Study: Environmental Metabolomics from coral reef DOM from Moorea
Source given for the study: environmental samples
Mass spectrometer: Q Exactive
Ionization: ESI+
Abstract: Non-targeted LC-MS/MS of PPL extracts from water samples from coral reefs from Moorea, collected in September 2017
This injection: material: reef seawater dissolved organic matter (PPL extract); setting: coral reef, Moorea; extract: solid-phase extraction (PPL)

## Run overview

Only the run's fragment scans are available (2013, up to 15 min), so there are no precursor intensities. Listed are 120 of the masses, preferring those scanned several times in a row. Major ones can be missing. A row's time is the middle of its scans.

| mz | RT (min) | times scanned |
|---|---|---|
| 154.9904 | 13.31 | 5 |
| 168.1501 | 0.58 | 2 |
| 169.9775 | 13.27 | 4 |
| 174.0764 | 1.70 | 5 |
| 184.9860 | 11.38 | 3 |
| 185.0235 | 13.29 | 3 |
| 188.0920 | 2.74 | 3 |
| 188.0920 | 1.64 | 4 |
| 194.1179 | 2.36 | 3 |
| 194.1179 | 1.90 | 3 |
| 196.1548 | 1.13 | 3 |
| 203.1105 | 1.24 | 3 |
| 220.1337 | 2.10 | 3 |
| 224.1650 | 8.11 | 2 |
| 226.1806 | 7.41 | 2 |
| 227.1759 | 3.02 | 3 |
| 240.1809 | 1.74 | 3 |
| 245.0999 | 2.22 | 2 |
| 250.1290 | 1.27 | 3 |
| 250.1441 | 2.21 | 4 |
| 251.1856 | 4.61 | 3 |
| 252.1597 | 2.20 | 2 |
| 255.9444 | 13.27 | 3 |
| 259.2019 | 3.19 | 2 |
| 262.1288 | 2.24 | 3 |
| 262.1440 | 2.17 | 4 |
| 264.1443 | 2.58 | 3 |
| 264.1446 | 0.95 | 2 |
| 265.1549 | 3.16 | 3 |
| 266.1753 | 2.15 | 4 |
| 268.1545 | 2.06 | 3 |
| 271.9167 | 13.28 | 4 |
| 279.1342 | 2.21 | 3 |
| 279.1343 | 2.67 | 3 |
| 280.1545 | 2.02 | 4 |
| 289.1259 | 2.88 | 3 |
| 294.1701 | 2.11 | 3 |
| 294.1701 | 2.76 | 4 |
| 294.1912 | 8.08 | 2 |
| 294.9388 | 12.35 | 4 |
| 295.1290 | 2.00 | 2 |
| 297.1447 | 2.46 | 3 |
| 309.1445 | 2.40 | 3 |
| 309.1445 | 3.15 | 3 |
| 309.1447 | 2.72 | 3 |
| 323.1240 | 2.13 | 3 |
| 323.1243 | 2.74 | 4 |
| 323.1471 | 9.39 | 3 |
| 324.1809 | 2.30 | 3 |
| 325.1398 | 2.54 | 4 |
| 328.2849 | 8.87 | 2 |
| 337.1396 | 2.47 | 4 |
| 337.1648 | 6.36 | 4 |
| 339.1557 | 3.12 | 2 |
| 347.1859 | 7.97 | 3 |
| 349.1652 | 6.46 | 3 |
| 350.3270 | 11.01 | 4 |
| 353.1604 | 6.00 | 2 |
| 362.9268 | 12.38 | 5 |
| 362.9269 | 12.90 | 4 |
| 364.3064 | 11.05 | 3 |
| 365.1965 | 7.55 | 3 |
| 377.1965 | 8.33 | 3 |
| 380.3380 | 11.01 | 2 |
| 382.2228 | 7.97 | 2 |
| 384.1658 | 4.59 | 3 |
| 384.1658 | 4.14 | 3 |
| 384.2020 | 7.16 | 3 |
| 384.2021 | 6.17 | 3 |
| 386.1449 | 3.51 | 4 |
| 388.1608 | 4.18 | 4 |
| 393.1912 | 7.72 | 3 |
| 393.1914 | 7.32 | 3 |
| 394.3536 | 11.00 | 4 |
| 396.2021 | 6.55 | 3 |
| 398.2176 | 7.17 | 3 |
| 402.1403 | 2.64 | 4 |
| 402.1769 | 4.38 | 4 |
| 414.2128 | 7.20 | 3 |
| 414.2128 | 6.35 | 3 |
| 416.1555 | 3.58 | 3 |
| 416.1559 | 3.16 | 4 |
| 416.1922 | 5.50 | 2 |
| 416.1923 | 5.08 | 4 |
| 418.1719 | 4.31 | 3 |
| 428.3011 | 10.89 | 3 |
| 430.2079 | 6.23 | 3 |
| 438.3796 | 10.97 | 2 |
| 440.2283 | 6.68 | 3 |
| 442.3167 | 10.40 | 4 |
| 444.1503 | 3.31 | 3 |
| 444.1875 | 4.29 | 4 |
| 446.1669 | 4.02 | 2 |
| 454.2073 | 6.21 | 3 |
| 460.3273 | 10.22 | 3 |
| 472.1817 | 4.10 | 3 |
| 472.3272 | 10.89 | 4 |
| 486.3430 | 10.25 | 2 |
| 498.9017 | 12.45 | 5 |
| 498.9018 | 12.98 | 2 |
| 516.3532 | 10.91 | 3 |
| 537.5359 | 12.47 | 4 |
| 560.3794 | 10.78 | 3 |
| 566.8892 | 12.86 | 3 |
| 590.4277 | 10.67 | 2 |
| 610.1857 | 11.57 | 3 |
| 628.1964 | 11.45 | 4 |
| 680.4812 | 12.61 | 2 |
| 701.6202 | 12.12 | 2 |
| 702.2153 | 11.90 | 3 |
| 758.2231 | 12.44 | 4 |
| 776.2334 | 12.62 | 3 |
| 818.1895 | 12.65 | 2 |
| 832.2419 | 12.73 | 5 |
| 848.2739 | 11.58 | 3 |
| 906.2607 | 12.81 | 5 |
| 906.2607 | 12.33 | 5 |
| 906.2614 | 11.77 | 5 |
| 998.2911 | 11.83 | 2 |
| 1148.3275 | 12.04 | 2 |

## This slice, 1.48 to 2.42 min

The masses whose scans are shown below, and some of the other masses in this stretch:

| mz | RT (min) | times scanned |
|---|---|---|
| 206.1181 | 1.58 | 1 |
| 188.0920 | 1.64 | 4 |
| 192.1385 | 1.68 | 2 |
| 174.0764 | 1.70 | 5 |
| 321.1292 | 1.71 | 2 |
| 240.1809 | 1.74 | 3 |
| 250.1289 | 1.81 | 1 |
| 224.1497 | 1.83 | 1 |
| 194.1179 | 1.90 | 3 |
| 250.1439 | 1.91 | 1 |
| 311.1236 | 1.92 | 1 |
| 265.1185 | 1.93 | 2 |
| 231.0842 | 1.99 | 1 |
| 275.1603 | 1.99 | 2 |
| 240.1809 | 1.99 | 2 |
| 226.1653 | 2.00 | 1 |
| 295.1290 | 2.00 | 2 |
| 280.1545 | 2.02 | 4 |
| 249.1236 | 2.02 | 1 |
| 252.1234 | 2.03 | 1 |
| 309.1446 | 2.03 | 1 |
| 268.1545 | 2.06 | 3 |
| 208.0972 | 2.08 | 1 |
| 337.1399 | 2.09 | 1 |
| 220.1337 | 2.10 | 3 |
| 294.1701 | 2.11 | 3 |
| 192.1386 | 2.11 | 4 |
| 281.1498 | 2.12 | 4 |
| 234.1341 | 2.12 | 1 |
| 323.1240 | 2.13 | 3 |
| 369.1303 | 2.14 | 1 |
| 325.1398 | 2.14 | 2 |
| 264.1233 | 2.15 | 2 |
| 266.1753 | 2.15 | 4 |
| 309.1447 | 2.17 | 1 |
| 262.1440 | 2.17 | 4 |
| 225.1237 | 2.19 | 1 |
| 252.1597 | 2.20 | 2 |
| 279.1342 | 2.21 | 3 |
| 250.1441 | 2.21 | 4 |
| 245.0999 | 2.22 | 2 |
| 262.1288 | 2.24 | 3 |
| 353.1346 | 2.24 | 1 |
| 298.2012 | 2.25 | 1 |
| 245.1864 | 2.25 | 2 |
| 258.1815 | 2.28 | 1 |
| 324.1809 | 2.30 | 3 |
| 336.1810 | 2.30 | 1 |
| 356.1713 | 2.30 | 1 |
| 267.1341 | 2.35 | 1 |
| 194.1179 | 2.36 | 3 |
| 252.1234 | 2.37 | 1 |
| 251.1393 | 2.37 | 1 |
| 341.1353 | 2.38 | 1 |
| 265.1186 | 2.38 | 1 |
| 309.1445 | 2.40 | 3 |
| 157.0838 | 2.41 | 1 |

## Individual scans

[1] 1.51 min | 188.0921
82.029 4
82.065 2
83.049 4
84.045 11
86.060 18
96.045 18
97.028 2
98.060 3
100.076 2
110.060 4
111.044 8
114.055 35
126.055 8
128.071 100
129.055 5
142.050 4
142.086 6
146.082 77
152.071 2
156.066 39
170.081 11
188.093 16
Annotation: The ion is C8H14NO4+. Class: Organooxygen compounds.
Assigned peaks:
  82.029 C4H4NO+
  84.045 C4H6NO+
  86.060 C4H8NO+
  96.045 C5H6NO+
  111.044 C6H7O2+
  114.055 C5H8NO2+
  126.055 C6H8NO2+
  128.071 C6H10NO2+
  129.055 C6H9O3+
  142.050 C6H8NO3+
  142.086 C7H12NO2+
  146.082 C6H12NO3+
  156.066 C7H10NO3+
  170.081 C8H12NO3+
  188.093 precursor

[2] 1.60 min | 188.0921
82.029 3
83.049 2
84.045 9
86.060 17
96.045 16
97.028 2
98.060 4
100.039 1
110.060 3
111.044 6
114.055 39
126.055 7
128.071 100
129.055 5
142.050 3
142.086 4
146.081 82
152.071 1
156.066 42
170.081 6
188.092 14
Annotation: The ion is C8H14NO4+. Class: Organooxygen compounds.
Assigned peaks:
  84.045 C4H6NO+
  86.060 C4H8NO+
  96.045 C5H6NO+
  111.044 C6H7O2+
  114.055 C5H8NO2+
  126.055 C6H8NO2+
  128.071 C6H10NO2+
  129.055 C6H9O3+
  142.086 C7H12NO2+
  146.081 C6H12NO3+
  156.066 C7H10NO3+
  170.081 C8H12NO3+
  188.092 precursor

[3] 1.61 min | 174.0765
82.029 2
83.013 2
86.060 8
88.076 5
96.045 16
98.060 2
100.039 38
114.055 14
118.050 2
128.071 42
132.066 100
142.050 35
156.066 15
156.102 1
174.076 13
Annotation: The ion is C7H12NO4+. Class: Carboxylic acids and derivatives.
Assigned peaks:
  86.060 C4H8NO+
  88.076 C4H10NO+
  96.045 C5H6NO+
  100.039 C4H6NO2+
  114.055 C5H8NO2+
  128.071 C6H10NO2+
  132.066 C5H10NO3+
  142.050 C6H8NO3+
  156.066 C7H10NO3+
  174.076 precursor

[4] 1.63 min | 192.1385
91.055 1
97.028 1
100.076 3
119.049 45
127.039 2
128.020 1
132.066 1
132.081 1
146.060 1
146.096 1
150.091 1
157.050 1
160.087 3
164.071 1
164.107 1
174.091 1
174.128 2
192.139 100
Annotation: The ion is C12H18NO+. Class: Benzene and substituted derivatives.
Assigned peaks:
  100.076 C5H10NO+
  119.049 C8H7O+
  192.139 precursor

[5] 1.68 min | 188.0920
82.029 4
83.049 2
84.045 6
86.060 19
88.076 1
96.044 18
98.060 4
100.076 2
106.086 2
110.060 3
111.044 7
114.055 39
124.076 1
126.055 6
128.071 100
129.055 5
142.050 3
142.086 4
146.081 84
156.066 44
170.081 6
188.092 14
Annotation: The ion is C8H14NO4+. Class: Organooxygen compounds.
Assigned peaks:
  84.045 C4H6NO+
  86.060 C4H8NO+
  96.044 C5H6NO+
  111.044 C6H7O2+
  114.055 C5H8NO2+
  126.055 C6H8NO2+
  128.071 C6H10NO2+
  129.055 C6H9O3+
  146.081 C6H12NO3+
  156.066 C7H10NO3+
  170.081 C8H12NO3+
  188.092 precursor

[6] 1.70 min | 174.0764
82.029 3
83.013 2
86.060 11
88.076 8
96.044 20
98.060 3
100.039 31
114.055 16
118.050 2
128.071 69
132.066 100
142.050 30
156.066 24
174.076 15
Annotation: The ion is C7H12NO4+. Class: Carboxylic acids and derivatives.
Assigned peaks:
  86.060 C4H8NO+
  88.076 C4H10NO+
  96.044 C5H6NO+
  100.039 C4H6NO2+
  114.055 C5H8NO2+
  128.071 C6H10NO2+
  132.066 C5H10NO3+
  142.050 C6H8NO3+
  156.066 C7H10NO3+
  174.076 precursor

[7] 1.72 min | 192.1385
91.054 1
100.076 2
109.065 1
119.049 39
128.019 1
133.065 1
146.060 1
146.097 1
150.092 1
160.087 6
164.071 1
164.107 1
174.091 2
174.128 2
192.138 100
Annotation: The ion is C12H18NO+. Class: Benzene and substituted derivatives.
Assigned peaks:
  100.076 C5H10NO+
  119.049 C8H7O+
  174.128 C12H16N+
  192.138 precursor

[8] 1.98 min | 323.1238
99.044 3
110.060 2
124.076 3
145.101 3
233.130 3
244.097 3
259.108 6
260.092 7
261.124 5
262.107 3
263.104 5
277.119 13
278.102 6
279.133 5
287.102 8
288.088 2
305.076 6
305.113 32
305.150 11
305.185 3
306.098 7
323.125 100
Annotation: The ion is C15H19N2O6+.
Assigned peaks:
  99.044 C5H7O2+
  110.060 C6H8NO+
  124.076 C7H10NO+
  145.101 C11H13+
  244.097 C14H14NO3+
  259.108 C14H15N2O3+
  260.092 C14H14NO4+
  261.124 C14H17N2O3+
  262.107 C14H16NO4+
  277.119 C14H17N2O4+
  278.102 C14H16NO5+
  288.088 C15H14NO5+
  305.113 C15H17N2O5+
  306.098 C15H16NO6+
  323.125 precursor

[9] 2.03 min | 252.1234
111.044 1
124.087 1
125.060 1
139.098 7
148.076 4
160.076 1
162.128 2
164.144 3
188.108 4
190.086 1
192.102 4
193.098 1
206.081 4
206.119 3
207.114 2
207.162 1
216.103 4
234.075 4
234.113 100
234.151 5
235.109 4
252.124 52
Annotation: C13H18NO4+; most likely C13H17NO4 as [M+H]+. No structure assigned.
Assigned peaks:
  216.103 C13H14NO2+
  234.113 C13H16NO3+
  252.124 precursor

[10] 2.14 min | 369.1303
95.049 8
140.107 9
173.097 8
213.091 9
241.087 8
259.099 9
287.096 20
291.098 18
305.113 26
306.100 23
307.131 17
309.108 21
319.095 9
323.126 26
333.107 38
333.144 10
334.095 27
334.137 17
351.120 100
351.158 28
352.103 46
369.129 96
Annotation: The ion is C16H21N2O8+.
Assigned peaks:
  95.049 C6H7O+
  140.107 C8H14NO+
  173.097 C12H13O+
  213.091 C14H13O2+
  241.087 C15H13O3+
  291.098 C14H15N2O5+
  305.113 C15H17N2O5+
  309.108 C14H17N2O6+
  351.120 C16H19N2O7+
  352.103 C16H18NO8+
  369.129 precursor

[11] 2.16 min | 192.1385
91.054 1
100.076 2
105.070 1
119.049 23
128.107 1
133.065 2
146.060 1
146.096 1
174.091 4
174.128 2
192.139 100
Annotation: The ion is C12H18NO+. Class: Benzene and substituted derivatives.
Assigned peaks:
  91.054 C7H7+
  100.076 C5H10NO+
  119.049 C8H7O+
  128.107 C7H14NO+
  133.065 C9H9O+
  174.128 C12H16N+
  192.139 precursor

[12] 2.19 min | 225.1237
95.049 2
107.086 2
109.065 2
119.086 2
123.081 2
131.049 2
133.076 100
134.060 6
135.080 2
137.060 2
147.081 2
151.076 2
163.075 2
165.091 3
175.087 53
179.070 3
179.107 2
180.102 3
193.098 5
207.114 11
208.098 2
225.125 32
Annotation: C11H17N2O3+; most likely C11H16N2O3 as [M+H]+. No structure assigned. Class: Benzene and substituted derivatives.
Assigned peaks:
  133.076 C8H9N2+
  134.060 C8H8NO+
  175.087 C10H11N2O+
  193.098 C10H13N2O2+
  207.114 C11H15N2O2+
  225.125 precursor

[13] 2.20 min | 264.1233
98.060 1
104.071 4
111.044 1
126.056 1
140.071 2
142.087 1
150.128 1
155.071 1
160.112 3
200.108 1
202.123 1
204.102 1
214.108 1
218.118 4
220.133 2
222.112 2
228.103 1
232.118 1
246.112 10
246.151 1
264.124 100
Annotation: The ion is C14H18NO4+.
Assigned peaks:
  98.060 C5H8NO+
  104.071 C4H10NO2+
  111.044 C6H7O2+
  126.056 C6H8NO2+
  140.071 C7H10NO2+
  142.087 C7H12NO2+
  150.128 C10H16N+
  155.071 C8H11O3+
  160.112 C11H14N+
  200.108 C13H14NO+
  202.123 C13H16NO+
  204.102 C12H14NO2+
  214.108 C10H16NO4+
  218.118 C13H16NO2+
  220.133 C13H18NO2+
  222.112 C12H16NO3+
  228.103 C14H14NO2+
  246.112 C14H16NO3+
  264.124 precursor

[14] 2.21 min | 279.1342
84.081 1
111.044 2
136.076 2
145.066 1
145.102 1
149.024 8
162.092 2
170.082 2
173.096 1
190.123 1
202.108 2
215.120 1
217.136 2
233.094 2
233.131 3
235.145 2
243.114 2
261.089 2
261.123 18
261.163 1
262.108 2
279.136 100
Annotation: The ion is C14H19N2O4+.
Assigned peaks:
  84.081 C5H10N+
  111.044 C6H7O2+
  136.076 C8H10NO+
  145.066 C10H9O+
  145.102 C11H13+
  149.024 C8H5O3+
  162.092 C10H12NO+
  170.082 C8H12NO3+
  173.096 C12H13O+
  190.123 C12H16NO+
  202.108 C9H16NO4+
  235.145 C13H19N2O2+
  243.114 C14H15N2O2+
  261.123 C14H17N2O3+
  262.108 C14H16NO4+
  279.136 precursor

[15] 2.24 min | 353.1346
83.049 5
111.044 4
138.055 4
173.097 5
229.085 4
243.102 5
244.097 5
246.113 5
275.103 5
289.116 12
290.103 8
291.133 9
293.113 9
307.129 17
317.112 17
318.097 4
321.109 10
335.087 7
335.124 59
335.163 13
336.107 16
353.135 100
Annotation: Best ion formula, uncertain: C16H21N2O7+.
Assigned peaks:
  83.049 C5H7O+
  111.044 C6H7O2+
  138.055 C7H8NO2+
  173.097 C12H13O+
  243.102 C15H15O3+
  244.097 C14H14NO3+
  246.113 C14H16NO3+
  275.103 C14H15N2O4+
  289.116 C12H19NO7+•
  290.103 C15H16NO5+
  291.133 C15H19N2O4+
  293.113 C14H17N2O5+
  307.129 C15H19N2O5+
  318.097 C16H16NO6+
  321.109 C15H17N2O6+
  335.124 C16H19N2O6+
  336.107 C16H18NO7+
  353.135 precursor

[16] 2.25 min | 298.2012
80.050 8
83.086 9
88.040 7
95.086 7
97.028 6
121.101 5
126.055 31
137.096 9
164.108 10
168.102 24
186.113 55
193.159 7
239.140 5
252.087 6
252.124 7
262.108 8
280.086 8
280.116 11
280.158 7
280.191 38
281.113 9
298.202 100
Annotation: The ion is C16H28NO4+.
Assigned peaks:
  80.050 C5H6N+
  83.086 C6H11+
  88.040 C3H6NO2+
  95.086 C7H11+
  97.028 C5H5O2+
  121.101 C9H13+
  126.055 C6H8NO2+
  137.096 C9H13O+
  164.108 C10H14NO+
  168.102 C9H14NO2+
  186.113 C9H16NO3+
  193.159 C13H21O+
  280.191 C16H26NO3+
  298.202 precursor

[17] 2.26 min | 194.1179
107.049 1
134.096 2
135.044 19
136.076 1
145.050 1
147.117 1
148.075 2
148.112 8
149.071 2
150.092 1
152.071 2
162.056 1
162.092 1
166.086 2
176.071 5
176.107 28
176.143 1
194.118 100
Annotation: The ion is C11H16NO2+.
Assigned peaks:
  107.049 C7H7O+
  134.096 C9H12N+
  135.044 C8H7O2+
  136.076 C8H10NO+
  148.075 C9H10NO+
  148.112 C10H14N+
  152.071 C8H10NO2+
  166.086 C9H12NO2+
  176.107 C11H14NO+
  194.118 precursor

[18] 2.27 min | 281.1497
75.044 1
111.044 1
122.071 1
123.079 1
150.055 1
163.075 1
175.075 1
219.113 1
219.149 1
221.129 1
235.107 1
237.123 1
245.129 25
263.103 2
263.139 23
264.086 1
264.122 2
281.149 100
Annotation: The ion is C14H21N2O4+.
Assigned peaks:
  111.044 C6H7O2+
  235.107 C12H15N2O3+
  245.129 C14H17N2O2+
  263.139 C14H19N2O3+
  264.122 C14H18NO4+
  281.149 precursor
Possible structures for C14H20N2O4 [M+H]+ (probability):
  16% NCCCC(NC(Cc1ccccc1)C(=O)O)C(=O)O
  9% 2,5-bis(propylamino)terephthalic acid, CCCNc1cc(C(=O)O)c(NCCC)cc1C(=O)O
  75% not listed

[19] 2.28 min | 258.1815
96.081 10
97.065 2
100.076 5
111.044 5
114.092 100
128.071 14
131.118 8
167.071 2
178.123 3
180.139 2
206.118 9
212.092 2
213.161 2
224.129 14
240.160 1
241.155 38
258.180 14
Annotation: C12H24N3O3+; most likely C12H23N3O3 as [M+H]+. No structure assigned. Class: Fatty Acyls.
Assigned peaks:
  96.081 C6H10N+
  100.076 C5H10NO+
  111.044 C6H7O2+
  114.092 C6H12NO+
  128.071 C6H10NO2+
  131.118 C6H15N2O+
  241.155 C12H21N2O3+
  258.180 precursor
Possible structures for C12H23N3O3 [M+H]+ (probability):
  18% NC(=O)CCCCCNC(=O)CCCCC(N)=O (in silico)
  82% not listed

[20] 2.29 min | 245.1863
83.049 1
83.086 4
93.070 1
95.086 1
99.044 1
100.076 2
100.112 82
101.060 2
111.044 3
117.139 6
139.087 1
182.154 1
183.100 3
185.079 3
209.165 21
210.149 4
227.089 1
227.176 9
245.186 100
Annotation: C12H25N2O3+; most likely C12H24N2O3 as [M+H]+. No structure assigned.
Assigned peaks:
  83.086 C6H11+
  100.112 C6H14N+
  117.139 C6H17N2+
  209.165 C12H21N2O+
  210.149 C12H20NO2+
  227.176 C12H23N2O2+
  245.186 precursor
Possible structures for C12H24N2O3 [M+H]+ (probability):
  22% 6-(6-aminohexylamino)-6-oxohexanoic acid, NCCCCCCNC(=O)CCCCC(=O)O (in silico)
  78% not listed

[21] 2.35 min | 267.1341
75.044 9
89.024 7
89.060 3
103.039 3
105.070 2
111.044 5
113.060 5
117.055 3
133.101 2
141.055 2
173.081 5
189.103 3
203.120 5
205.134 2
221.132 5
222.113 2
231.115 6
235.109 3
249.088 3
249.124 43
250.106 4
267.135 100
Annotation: The ion is C13H19N2O4+.
Assigned peaks:
  75.044 C3H7O2+
  89.024 C3H5O3+
  89.060 C4H9O2+
  103.039 C4H7O3+
  105.070 C8H9+
  111.044 C6H7O2+
  113.060 C6H9O2+
  117.055 C5H9O3+
  133.101 C10H13+
  141.055 C7H9O3+
  173.081 C8H13O4+
  189.103 C11H13N2O+
  205.134 C12H17N2O+
  222.113 C12H16NO3+
  249.124 C13H17N2O3+
  267.135 precursor

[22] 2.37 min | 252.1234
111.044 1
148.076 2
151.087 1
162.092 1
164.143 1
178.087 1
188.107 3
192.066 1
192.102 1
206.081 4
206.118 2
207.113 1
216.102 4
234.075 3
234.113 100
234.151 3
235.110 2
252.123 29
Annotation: The ion is C13H18NO4+.
Assigned peaks:
  234.113 C13H16NO3+
  252.123 precursor

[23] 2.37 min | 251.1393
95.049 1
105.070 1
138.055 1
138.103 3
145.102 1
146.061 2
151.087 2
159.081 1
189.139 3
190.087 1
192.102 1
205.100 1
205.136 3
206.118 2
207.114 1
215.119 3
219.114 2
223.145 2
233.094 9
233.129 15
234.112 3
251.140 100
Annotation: The ion is C13H19N2O3+.
Assigned peaks:
  95.049 C6H7O+
  105.070 C8H9+
  138.055 C7H8NO2+
  145.102 C11H13+
  146.061 C9H8NO+
  151.087 C8H11N2O+
  159.081 C11H11O+
  189.139 C12H17N2+
  190.087 C11H12NO2+
  192.102 C11H14NO2+
  206.118 C12H16NO2+
  207.114 C11H15N2O2+
  215.119 C13H15N2O+
  219.114 C12H15N2O2+
  223.145 C12H19N2O2+
  233.129 C13H17N2O2+
  234.112 C13H16NO3+
  251.140 precursor

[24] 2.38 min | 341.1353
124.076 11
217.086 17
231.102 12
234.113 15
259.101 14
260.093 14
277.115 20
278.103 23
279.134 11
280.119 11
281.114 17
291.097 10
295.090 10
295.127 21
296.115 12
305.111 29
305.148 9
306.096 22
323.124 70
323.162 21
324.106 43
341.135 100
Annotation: The ion is C15H21N2O7+.
Assigned peaks:
  124.076 C7H10NO+
  217.086 C13H13O3+
  231.102 C14H15O3+
  234.113 C13H16NO3+
  260.093 C14H14NO4+
  278.103 C14H16NO5+
  279.134 C14H19N2O4+
  280.119 C14H18NO5+
  281.114 C13H17N2O5+
  291.097 C14H15N2O5+
  323.124 C15H19N2O6+
  341.135 precursor

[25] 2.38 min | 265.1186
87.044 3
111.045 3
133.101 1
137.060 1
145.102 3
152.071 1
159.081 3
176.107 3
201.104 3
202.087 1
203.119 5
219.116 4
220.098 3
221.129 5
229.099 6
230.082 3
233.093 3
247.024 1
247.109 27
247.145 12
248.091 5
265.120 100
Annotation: The ion is C13H17N2O4+.
Assigned peaks:
  87.044 C4H7O2+
  111.045 C6H7O2+
  133.101 C10H13+
  137.060 C8H9O2+
  145.102 C11H13+
  152.071 C8H10NO2+
  159.081 C11H11O+
  176.107 C11H14NO+
  202.087 C12H12NO2+
  220.098 C12H14NO3+
  221.129 C12H17N2O2+
  230.082 C13H12NO3+
  233.093 C12H13N2O3+
  247.109 C13H15N2O3+
  248.091 C13H14NO4+
  265.120 precursor

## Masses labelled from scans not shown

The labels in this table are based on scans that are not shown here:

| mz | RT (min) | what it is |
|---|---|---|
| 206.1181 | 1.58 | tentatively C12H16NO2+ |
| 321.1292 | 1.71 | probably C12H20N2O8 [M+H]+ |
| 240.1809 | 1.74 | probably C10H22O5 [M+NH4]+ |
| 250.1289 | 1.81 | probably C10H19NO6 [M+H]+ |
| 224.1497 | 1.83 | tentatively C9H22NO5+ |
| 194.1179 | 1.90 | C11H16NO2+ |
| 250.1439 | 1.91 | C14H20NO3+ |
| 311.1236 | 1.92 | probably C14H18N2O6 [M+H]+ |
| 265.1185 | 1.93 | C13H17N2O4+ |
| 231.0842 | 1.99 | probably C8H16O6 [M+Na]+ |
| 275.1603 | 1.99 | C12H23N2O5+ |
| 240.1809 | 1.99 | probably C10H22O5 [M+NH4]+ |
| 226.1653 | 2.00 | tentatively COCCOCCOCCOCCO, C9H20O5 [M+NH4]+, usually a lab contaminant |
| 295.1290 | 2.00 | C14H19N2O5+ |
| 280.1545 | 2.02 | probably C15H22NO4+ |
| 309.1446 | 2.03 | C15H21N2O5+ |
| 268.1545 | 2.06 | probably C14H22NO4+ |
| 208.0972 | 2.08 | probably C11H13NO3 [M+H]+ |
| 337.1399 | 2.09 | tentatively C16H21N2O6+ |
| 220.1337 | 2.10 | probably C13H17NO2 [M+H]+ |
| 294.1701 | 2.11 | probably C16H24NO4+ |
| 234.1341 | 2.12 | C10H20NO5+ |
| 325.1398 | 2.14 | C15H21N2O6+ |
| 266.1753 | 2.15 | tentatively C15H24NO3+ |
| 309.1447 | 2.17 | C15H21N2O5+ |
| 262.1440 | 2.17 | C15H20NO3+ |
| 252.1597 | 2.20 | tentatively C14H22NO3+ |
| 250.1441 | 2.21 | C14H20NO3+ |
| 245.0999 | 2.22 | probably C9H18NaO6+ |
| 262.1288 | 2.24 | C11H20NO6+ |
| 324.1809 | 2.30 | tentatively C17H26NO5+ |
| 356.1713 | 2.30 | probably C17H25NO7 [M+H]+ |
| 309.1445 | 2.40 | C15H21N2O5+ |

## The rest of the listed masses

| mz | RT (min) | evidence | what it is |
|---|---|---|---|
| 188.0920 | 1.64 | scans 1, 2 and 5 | C8H14NO4+ |
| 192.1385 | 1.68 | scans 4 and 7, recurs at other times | C12H18NO+ (perhaps background, or a peak's tail) |
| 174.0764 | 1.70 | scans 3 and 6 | C7H12NO4+ |
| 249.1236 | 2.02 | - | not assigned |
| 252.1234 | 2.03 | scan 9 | probably C13H17NO4 [M+H]+ |
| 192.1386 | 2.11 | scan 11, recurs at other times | C12H18NO+ (perhaps background, or a peak's tail) |
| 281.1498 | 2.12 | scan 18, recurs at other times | C14H21N2O4+ (perhaps background, or a peak's tail) |
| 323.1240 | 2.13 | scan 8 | C15H19N2O6+ |
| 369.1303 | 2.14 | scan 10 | C16H21N2O8+ |
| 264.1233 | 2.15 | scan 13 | C14H18NO4+ |
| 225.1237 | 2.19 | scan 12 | probably C11H16N2O3 [M+H]+ |
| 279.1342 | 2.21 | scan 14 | C14H19N2O4+ |
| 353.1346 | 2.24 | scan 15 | tentatively C16H21N2O7+ |
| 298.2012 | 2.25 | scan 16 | C16H28NO4+ |
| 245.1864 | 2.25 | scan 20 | probably C12H24N2O3 [M+H]+ |
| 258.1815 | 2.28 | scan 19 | probably C12H23N3O3 [M+H]+ |
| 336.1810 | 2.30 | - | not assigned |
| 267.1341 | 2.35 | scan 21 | C13H19N2O4+ |
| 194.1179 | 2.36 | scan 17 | C11H16NO2+ |
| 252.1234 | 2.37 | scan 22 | C13H18NO4+ |
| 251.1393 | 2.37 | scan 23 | C13H19N2O3+ |
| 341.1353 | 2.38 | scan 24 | C15H21N2O7+ |
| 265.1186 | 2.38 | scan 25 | C13H17N2O4+ |
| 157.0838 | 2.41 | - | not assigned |